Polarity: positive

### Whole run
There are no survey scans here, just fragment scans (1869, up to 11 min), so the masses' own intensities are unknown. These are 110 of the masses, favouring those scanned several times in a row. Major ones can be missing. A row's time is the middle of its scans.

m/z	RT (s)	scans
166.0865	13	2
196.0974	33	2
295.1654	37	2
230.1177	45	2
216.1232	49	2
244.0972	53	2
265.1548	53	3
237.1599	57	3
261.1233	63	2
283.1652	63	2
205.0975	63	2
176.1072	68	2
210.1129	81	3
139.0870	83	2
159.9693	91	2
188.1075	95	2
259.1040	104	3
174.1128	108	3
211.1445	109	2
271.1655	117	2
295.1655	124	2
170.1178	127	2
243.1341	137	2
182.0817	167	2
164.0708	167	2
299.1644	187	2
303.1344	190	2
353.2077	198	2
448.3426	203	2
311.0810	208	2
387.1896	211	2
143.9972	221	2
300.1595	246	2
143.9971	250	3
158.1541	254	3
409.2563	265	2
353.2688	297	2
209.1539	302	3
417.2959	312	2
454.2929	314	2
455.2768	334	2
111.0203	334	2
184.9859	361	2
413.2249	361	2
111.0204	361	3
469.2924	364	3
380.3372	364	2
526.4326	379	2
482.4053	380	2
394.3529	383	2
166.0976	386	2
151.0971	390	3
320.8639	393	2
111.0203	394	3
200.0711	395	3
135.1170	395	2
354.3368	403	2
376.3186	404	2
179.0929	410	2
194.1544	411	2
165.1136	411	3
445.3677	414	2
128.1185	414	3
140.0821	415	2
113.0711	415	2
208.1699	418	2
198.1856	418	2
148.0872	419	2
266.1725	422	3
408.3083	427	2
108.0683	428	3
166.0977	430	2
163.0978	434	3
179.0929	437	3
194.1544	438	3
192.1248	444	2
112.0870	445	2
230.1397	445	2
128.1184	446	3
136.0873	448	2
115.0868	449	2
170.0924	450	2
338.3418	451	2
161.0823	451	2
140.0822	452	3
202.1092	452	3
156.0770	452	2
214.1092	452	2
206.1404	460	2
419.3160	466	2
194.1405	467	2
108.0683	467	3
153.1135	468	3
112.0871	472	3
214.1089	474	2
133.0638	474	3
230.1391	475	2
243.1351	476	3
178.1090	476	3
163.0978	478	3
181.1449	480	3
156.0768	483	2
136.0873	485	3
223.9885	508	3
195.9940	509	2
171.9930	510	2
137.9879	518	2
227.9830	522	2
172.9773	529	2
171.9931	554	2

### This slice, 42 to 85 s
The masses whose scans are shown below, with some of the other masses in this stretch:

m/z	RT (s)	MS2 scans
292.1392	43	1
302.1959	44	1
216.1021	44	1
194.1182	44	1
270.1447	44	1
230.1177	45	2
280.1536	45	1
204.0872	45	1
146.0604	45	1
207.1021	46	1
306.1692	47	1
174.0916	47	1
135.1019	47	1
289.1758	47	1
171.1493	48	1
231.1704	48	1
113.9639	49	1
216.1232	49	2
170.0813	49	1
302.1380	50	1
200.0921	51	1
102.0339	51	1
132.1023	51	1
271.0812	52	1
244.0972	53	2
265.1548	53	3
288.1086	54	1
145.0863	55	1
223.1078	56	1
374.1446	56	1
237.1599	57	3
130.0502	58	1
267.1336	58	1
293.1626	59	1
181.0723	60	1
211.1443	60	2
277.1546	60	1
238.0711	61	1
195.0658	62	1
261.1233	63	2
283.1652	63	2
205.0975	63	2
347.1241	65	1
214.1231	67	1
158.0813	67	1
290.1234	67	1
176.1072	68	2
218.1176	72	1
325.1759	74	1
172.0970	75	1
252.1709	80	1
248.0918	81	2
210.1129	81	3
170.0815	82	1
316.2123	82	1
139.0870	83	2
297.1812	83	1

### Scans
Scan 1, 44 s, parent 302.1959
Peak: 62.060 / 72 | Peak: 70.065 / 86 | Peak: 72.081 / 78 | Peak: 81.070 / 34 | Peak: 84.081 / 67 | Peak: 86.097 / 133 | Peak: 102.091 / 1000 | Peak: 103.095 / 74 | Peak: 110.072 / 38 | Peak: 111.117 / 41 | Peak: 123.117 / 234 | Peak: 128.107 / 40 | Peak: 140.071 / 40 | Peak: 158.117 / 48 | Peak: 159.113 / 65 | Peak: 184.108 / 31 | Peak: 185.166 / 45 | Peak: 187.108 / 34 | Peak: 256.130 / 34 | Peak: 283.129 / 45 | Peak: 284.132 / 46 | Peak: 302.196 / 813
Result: Tentatively CC1(C)CC(OC(=O)CCC(=O)O)CC(C)(C)N1CCO (C15H27NO5, [M+H]+). Confidence 0.61.
Annotated peaks: 62.060 C2H8NO+; 70.065 C4H8N+; 72.081 C4H10N+; 84.081 C5H10N+; 86.097 C5H12N+; 102.091 C5H12NO+; 111.117 C8H15+; 123.117 C9H15+; 140.071 C7H10NO2+; 158.117 C8H16NO2+; 302.196 C15H28NO5+ (precursor)
Chance of each structure for C15H27NO5 [M+H]+: CC1(C)CC(OC(=O)CCC(=O)O)CC(C)(C)N1CCO (61%); CC1(C)CC(O)CC(C)(C)N1CCOC(=O)CCC(=O)O (5%); CCON1C(C)(C)CC(OC(=O)CCC(=O)O)CC1(C)C (4%); CC(O)N1C(C)(C)CC(OC(=O)CCC(=O)O)CC1(C)C (3%); other (27%)

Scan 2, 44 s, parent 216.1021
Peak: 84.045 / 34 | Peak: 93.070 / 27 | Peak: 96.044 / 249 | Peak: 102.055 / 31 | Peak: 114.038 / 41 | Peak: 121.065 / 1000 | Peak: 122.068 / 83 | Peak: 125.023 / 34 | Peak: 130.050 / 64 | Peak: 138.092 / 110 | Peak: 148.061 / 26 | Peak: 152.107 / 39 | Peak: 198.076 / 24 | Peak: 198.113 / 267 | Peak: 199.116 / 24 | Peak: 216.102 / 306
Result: Ion formula probably C13H14NO2+. Confidence 0.88.
Annotated peaks: 96.044 C5H6NO+; 121.065 C8H9O+ (loss of C5H5NO); 216.102 C13H14NO2+ (precursor)

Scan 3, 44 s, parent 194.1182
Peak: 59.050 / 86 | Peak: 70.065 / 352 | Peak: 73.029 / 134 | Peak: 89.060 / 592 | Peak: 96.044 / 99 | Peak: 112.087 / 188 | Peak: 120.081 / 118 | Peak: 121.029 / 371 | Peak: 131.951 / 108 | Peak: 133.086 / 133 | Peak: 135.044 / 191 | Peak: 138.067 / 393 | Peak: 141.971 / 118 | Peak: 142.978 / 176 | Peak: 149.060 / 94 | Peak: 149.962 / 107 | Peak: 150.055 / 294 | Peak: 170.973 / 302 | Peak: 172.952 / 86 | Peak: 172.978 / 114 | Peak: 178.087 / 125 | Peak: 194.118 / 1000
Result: Ion formula probably C11H16NO2+. Confidence 0.68.
Annotated peaks: 59.050 C3H7O+; 70.065 C4H8N+; 73.029 C3H5O2+; 96.044 C5H6NO+ (loss of C6H10O); 120.081 C8H10N+ (loss of C3H6O2); 121.029 C7H5O2+ (loss of C4H11N); 135.044 C8H7O2+ (loss of C3H9N); 149.060 C9H9O2+ (loss of C2H7N); 150.055 C8H8NO2+ (loss of C3H8); 178.087 C10H12NO2+ (loss of CH4); 194.118 C11H16NO2+ (precursor)

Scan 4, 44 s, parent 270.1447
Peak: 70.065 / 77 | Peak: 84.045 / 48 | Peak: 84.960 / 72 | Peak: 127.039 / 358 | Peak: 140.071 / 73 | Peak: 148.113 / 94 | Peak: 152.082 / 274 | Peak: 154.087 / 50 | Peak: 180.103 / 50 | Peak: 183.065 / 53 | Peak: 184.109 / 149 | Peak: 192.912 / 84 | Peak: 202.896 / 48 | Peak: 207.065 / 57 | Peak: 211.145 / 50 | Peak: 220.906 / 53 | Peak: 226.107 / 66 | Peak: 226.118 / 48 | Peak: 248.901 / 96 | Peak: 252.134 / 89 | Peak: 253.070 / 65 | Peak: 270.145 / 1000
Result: Ion formula probably C12H20N3O4+. Confidence 0.57.
Annotated peaks: 70.065 C4H8N+; 84.045 C4H6NO+; 127.039 C6H7O3+; 140.071 C7H10NO2+; 148.113 C10H14N+; 152.082 C7H10N3O+; 180.103 C10H14NO2+ (loss of C2H6N2O2); 183.065 C9H11O4+ (loss of C3H9N3); 184.109 C8H14N3O2+ (loss of C4H6O2); 211.145 C11H19N2O2+ (loss of CHNO2); 226.107 C11H16NO4+ (loss of CH4N2); 252.134 C12H18N3O3+ (loss of H2O); 270.145 C12H20N3O4+ (precursor)

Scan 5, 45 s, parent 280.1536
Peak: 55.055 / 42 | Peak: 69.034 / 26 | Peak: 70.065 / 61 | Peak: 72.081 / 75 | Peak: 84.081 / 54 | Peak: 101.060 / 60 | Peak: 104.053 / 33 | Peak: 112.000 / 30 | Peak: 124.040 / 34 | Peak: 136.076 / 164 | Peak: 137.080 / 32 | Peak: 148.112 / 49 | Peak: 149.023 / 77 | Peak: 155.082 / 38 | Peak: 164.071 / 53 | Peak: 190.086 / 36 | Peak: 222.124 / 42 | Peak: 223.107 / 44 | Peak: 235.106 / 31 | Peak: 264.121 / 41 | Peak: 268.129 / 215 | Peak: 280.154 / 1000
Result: Ion formula probably C15H22NO4+. A better scan would help confirm this. Confidence 0.85.
Annotated peaks: 55.055 C4H7+; 69.034 C4H5O+; 70.065 C4H8N+; 72.081 C4H10N+; 84.081 C5H10N+; 101.060 C5H9O2+; 124.040 C6H6NO2+; 136.076 C8H10NO+; 148.112 C10H14N+; 149.023 C8H5O3+; 164.071 C9H10NO2+; 190.086 C11H12NO2+ (loss of C4H10O2); 280.154 C15H22NO4+ (precursor)

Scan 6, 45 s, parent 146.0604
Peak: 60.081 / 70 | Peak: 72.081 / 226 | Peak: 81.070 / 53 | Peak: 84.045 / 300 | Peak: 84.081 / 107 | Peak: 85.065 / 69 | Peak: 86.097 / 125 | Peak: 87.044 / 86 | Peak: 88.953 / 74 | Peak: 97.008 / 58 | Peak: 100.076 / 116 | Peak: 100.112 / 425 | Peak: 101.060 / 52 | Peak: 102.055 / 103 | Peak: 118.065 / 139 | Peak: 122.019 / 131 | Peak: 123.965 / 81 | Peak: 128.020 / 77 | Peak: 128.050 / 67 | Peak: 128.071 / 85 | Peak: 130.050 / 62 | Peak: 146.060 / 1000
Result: Composition C9H8NO+; not identified further. A better scan would help confirm this.

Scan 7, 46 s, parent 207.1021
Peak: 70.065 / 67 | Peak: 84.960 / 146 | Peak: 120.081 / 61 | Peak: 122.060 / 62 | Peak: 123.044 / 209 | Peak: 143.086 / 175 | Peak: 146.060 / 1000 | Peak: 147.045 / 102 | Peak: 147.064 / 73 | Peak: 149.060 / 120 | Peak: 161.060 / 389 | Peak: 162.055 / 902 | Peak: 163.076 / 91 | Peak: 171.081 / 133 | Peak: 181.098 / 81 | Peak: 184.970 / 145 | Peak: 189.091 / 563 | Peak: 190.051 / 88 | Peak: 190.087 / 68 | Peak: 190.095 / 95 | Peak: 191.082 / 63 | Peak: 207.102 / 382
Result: Ion formula probably C12H15O3+.

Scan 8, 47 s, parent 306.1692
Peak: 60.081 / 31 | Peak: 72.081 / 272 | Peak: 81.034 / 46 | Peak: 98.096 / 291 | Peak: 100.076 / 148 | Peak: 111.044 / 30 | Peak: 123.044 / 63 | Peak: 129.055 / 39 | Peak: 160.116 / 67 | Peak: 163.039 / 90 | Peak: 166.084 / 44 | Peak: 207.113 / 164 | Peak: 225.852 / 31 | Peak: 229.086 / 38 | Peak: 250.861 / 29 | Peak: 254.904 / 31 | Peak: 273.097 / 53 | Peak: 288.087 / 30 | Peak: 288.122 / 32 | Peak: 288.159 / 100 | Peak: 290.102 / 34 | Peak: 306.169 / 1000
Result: Ion formula probably C17H24NO4+. Confidence 0.87.
Annotated peaks: 60.081 C3H10N+; 72.081 C4H10N+; 81.034 C5H5O+; 98.096 C6H12N+; 100.076 C5H10NO+; 111.044 C6H7O2+; 123.044 C7H7O2+; 129.055 C6H9O3+; 163.039 C9H7O3+; 229.086 C14H13O3+; 306.169 C17H24NO4+ (precursor)

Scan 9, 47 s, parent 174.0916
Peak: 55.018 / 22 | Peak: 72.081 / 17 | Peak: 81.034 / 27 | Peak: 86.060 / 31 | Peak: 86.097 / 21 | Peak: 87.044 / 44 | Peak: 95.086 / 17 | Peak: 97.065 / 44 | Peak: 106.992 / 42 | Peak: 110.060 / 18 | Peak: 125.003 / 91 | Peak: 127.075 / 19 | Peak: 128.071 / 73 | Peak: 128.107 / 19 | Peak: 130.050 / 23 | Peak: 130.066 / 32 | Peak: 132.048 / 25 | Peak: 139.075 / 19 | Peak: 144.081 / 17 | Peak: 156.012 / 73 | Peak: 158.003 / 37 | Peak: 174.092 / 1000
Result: Ion formula probably C11H12NO+. A better scan would help confirm this.

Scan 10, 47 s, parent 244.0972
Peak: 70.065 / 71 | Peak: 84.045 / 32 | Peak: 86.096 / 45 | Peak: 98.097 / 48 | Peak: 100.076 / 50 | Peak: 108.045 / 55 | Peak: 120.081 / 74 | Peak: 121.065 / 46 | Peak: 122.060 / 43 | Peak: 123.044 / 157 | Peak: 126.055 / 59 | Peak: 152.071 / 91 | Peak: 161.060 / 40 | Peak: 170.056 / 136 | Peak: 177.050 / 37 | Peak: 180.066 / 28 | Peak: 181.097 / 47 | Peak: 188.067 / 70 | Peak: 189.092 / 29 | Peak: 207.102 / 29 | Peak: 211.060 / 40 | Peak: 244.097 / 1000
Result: Ion formula probably C14H14NO3+. Confidence 0.76.
Annotated peaks: 70.065 C4H8N+; 84.045 C4H6NO+; 108.045 C6H6NO+; 120.081 C8H10N+; 121.065 C8H9O+; 122.060 C7H8NO+; 123.044 C7H7O2+; 126.055 C6H8NO2+; 152.071 C8H10NO2+ (loss of C6H4O); 161.060 C10H9O2+ (loss of C4H5NO); 180.066 C9H10NO3+ (loss of C5H4); 189.092 C12H13O2+ (loss of C2HNO); 244.097 C14H14NO3+ (precursor)

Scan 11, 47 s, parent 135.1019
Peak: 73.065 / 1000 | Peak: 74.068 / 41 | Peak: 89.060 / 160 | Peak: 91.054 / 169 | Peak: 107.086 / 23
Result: [M+H]+ of C6H14O3, probably 2-(2-Ethoxyethoxy)ethanol, CCOCCOCCO. Confidence 0.80. Class: Organooxygen compounds.
Annotated peaks: 73.065 C4H9O+ (piece *CCOCC); 89.060 C4H9O2+ (loss of C2H6O)
Chance of each structure for C6H14O3 [M+H]+: 2-(2-Ethoxyethoxy)ethanol, CCOCCOCCO (80%); other (20%)

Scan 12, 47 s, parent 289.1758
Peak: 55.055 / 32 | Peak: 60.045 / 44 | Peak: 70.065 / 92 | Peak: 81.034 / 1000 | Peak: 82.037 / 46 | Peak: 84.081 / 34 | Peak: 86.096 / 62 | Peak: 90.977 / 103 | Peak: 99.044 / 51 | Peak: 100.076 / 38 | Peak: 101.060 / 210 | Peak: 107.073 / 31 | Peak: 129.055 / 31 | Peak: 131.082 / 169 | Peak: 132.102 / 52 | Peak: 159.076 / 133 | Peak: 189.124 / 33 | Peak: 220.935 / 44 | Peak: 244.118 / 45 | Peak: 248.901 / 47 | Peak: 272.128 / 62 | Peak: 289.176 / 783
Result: Composition C13H25N2O5+; not identified further. A better scan would help confirm this. Confidence 0.95.
Annotated peaks: 60.045 C2H6NO+; 70.065 C4H8N+; 81.034 C5H5O+; 86.096 C5H12N+; 99.044 C5H7O2+; 101.060 C5H9O2+; 131.082 C5H11N2O2+; 132.102 C6H14NO2+; 159.076 C6H11N2O3+; 244.118 C11H18NO5+ (loss of C2H7N); 289.176 C13H25N2O5+ (precursor)

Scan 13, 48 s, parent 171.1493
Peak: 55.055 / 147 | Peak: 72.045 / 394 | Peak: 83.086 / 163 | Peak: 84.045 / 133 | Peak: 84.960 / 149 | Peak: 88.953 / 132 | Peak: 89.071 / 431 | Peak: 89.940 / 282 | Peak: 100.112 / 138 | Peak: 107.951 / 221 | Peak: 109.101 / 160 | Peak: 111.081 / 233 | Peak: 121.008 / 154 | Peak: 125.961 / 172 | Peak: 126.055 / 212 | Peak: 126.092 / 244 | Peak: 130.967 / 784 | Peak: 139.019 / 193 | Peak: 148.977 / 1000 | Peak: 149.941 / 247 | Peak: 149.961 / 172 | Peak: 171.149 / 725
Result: Ion formula probably C9H19N2O+. A better scan would help confirm this. Some main peaks are unassigned, so the spectrum may be mixed.

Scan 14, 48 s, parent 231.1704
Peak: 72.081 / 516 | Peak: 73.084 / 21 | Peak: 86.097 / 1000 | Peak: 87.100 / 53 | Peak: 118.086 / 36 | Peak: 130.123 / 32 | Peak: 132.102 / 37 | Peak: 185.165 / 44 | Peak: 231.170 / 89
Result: [M+H]+ of C11H22N2O3; a weak lead is ValylIsoleucine, CCC(C)C(NC(=O)C(N)C(C)C)C(=O)O or something close to it. Confidence 0.55. Class: Carboxylic acids and derivatives.
Annotated peaks: 72.081 C4H10N+; 86.097 C5H12N+; 185.165 C10H21N2O+ (loss of CH2O2); 231.170 C11H23N2O3+ (precursor)

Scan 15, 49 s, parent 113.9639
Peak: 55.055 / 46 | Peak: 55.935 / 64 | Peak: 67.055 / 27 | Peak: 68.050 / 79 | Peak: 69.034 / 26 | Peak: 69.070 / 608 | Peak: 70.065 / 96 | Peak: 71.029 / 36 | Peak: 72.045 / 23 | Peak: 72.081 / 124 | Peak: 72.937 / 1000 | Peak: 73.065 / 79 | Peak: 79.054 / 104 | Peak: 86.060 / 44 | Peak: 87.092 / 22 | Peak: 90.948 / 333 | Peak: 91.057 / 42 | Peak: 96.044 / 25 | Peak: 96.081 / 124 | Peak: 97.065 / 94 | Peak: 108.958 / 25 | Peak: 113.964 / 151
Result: Reads as iron adduct ion (FeC2H4NO+). A better scan would help confirm this. Confidence 0.95.

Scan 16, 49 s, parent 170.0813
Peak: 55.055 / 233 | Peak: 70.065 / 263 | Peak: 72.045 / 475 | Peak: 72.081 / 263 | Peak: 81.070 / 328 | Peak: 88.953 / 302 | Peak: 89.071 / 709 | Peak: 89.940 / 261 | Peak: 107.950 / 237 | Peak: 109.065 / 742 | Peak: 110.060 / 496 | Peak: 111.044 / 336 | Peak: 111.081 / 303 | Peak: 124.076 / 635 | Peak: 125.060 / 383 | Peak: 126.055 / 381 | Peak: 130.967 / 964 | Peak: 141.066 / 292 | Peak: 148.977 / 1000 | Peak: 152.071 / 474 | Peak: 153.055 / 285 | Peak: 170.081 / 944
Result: Ion formula probably C8H12NO3+. Confidence 0.64.
Annotated peaks: 55.055 C4H7+; 70.065 C4H8N+; 72.045 C3H6NO+ (loss of C5H6O2); 72.081 C4H10N+ (loss of C4H2O3); 81.070 C6H9+ (loss of C2H3NO3); 109.065 C7H9O+ (loss of CH3NO2); 110.060 C6H8NO+ (loss of C2H4O2); 111.044 C6H7O2+ (loss of C2H5NO); 111.081 C7H11O+ (loss of CHNO2); 124.076 C7H10NO+ (loss of CH2O2); 125.060 C7H9O2+ (loss of CH3NO); 126.055 C6H8NO2+ (loss of C2H4O); 152.071 C8H10NO2+ (loss of H2O); 153.055 C8H9O3+ (loss of NH3); 170.081 C8H12NO3+ (precursor)

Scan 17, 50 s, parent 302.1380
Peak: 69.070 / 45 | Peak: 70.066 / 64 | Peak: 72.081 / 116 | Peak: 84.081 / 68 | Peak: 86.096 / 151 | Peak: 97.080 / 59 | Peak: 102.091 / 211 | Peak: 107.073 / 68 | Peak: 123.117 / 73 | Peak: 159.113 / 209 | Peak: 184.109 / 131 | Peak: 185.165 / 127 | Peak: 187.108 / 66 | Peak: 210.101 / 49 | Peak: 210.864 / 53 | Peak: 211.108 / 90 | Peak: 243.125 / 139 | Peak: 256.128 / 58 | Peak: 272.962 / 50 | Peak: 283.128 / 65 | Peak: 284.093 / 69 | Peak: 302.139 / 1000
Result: Ion formula probably C17H20NO4+. A better scan would help confirm this.

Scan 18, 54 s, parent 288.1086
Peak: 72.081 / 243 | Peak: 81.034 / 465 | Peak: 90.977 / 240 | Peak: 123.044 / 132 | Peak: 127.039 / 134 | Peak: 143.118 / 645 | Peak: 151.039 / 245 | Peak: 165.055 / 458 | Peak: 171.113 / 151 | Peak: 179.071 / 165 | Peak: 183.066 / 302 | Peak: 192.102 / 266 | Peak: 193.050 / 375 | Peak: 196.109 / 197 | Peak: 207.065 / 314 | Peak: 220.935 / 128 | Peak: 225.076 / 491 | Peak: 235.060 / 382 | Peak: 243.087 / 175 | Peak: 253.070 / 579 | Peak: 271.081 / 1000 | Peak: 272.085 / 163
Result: Composition C12H18NO7+; not identified further. Confidence 0.99.
Annotated peaks: 81.034 C5H5O+; 123.044 C7H7O2+; 127.039 C6H7O3+; 151.039 C8H7O3+; 165.055 C9H9O3+; 179.071 C10H11O3+; 183.066 C9H11O4+; 192.102 C11H14NO2+ (loss of CH4O5); 193.050 C10H9O4+; 196.109 C11H16O3+•; 207.065 C11H11O4+; 225.076 C11H13O5+ (loss of CH5NO2); 235.060 C12H11O5+ (loss of 2 H2O + NH3); 243.087 C11H15O6+ (loss of CH3NO); 253.070 C12H13O6+ (loss of H2O + NH3); 271.081 C12H15O7+ (loss of NH3)

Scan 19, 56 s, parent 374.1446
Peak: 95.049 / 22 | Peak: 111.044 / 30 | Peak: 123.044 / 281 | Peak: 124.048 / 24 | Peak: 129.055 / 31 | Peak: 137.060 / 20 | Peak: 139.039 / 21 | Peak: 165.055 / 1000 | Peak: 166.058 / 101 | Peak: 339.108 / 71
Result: C16H24NO9+; most likely C16H20O9 as [M+NH4]+. No structure assigned. Confidence 1.00. Class: Organooxygen compounds.
Annotated peaks: 123.044 C7H7O2+; 165.055 C9H9O3+; 339.108 C16H19O8+ (loss of H2O + NH3)

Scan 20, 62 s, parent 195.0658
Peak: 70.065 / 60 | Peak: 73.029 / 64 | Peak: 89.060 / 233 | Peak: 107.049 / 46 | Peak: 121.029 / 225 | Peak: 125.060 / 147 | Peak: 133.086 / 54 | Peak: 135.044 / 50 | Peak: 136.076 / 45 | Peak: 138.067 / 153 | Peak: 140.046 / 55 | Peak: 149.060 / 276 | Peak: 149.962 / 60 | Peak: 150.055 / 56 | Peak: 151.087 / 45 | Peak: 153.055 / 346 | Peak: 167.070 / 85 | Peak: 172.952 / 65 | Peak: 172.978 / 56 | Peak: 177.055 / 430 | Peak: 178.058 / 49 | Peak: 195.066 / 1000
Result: C10H11O4+ fits the precursor's mass; [M+H]+ of C10H10O4. Structure not assigned.
Annotated peaks: 73.029 C3H5O2+; 107.049 C7H7O+ (loss of C3H4O3); 121.029 C7H5O2+ (loss of C3H6O2); 125.060 C7H9O2+ (loss of C3H2O2); 135.044 C8H7O2+ (loss of C2H4O2); 149.060 C9H9O2+ (loss of CH2O2); 153.055 C8H9O3+ (loss of C2H2O); 167.070 C9H11O3+ (loss of CO); 177.055 C10H9O3+ (loss of H2O); 195.066 C10H11O4+ (precursor)

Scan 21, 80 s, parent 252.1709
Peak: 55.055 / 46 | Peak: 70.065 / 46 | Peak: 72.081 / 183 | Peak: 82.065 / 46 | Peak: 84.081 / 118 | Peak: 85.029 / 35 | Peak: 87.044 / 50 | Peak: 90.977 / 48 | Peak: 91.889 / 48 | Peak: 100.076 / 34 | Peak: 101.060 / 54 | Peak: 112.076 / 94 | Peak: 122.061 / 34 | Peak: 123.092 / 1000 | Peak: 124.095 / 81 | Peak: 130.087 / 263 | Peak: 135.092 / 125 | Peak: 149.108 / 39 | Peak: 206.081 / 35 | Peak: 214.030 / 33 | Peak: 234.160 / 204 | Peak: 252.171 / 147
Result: Composition C13H22N3O2+; not identified further. Confidence 0.90.
Annotated peaks: 55.055 C4H7+; 70.065 C4H8N+; 72.081 C4H10N+; 82.065 C5H8N+; 84.081 C5H10N+; 87.044 C4H7O2+; 101.060 C5H9O2+; 112.076 C6H10NO+; 123.092 C7H11N2+; 130.087 C6H12NO2+; 135.092 C8H11N2+; 234.160 C13H20N3O+ (loss of H2O); 252.171 C13H22N3O2+ (precursor)

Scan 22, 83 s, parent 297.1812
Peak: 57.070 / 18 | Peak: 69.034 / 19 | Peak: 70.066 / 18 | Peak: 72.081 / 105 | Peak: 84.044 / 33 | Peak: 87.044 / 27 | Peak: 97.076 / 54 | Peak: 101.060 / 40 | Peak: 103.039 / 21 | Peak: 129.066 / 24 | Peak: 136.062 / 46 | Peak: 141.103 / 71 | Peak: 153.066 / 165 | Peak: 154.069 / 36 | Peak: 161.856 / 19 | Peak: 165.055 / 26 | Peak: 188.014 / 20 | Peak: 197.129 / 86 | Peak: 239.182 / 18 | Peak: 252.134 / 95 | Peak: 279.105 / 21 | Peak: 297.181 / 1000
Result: Composition C15H25N2O4+; not identified further. Confidence 0.95.
Annotated peaks: 57.070 C4H9+; 69.034 C4H5O+; 70.066 C4H8N+; 72.081 C4H10N+; 84.044 C4H6NO+; 87.044 C4H7O2+; 97.076 C5H9N2+; 101.060 C5H9O2+; 103.039 C4H7O3+; 129.066 C5H9N2O2+; 141.103 C7H13N2O+; 153.066 C7H9N2O2+; 165.055 C9H9O3+; 197.129 C10H17N2O2+; 297.181 C15H25N2O4+ (precursor)

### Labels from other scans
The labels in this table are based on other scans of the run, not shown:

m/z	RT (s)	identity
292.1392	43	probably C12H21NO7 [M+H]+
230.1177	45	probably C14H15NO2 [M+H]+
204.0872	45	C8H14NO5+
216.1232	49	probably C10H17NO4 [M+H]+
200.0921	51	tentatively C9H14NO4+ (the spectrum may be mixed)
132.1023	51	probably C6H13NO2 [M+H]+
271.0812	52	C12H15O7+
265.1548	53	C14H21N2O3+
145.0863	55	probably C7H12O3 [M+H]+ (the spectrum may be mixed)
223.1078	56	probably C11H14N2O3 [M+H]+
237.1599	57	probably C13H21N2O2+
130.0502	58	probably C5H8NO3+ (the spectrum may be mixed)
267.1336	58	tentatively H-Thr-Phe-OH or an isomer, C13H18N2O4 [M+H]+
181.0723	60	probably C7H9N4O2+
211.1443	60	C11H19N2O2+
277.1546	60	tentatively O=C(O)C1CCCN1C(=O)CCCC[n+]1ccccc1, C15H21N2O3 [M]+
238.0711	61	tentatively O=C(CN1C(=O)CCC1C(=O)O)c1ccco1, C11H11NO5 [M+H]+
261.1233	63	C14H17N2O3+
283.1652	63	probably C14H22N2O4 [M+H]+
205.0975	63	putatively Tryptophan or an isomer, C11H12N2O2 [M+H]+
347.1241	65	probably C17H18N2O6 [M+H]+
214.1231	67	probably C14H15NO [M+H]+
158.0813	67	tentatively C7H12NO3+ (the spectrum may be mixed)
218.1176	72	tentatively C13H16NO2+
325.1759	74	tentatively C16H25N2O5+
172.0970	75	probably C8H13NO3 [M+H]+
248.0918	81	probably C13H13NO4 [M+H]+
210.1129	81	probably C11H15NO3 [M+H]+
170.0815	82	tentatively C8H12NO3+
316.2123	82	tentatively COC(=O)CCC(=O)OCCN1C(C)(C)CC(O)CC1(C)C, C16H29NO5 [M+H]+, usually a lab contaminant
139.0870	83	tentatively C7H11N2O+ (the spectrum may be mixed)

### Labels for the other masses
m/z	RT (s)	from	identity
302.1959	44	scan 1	tentatively CC1(C)CC(OC(=O)CCC(=O)O)CC(C)(C)N1CCO, C15H27NO5 [M+H]+, usually a lab contaminant
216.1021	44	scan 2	tentatively C13H14NO2+
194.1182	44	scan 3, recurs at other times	tentatively C11H16NO2+ (perhaps background, or a peak's tail)
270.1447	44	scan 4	tentatively C12H20N3O4+
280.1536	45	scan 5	tentatively C15H22NO4+
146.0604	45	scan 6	probably C9H8NO+
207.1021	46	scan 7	tentatively C12H15O3+
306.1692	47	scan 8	tentatively C17H24NO4+
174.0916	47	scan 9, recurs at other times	tentatively C11H12NO+ (perhaps background, or a peak's tail)
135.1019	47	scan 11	likely 2-(2-Ethoxyethoxy)ethanol, C6H14O3 [M+H]+, usually a lab contaminant
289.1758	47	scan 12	probably C13H25N2O5+
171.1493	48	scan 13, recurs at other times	tentatively C9H19N2O+ (the spectrum may be mixed) (perhaps background, or a peak's tail)
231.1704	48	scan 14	tentatively ValylIsoleucine or an isomer, C11H22N2O3 [M+H]+
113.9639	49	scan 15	probably an iron adduct ion
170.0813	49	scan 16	tentatively C8H12NO3+
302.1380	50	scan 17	tentatively C17H20NO4+
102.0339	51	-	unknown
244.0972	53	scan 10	tentatively C14H14NO3+
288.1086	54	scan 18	C12H18NO7+
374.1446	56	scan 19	probably C16H20O9 [M+NH4]+
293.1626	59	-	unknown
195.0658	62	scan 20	probably C10H10O4 [M+H]+
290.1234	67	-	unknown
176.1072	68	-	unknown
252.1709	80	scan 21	C13H22N3O2+
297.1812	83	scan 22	C15H25N2O4+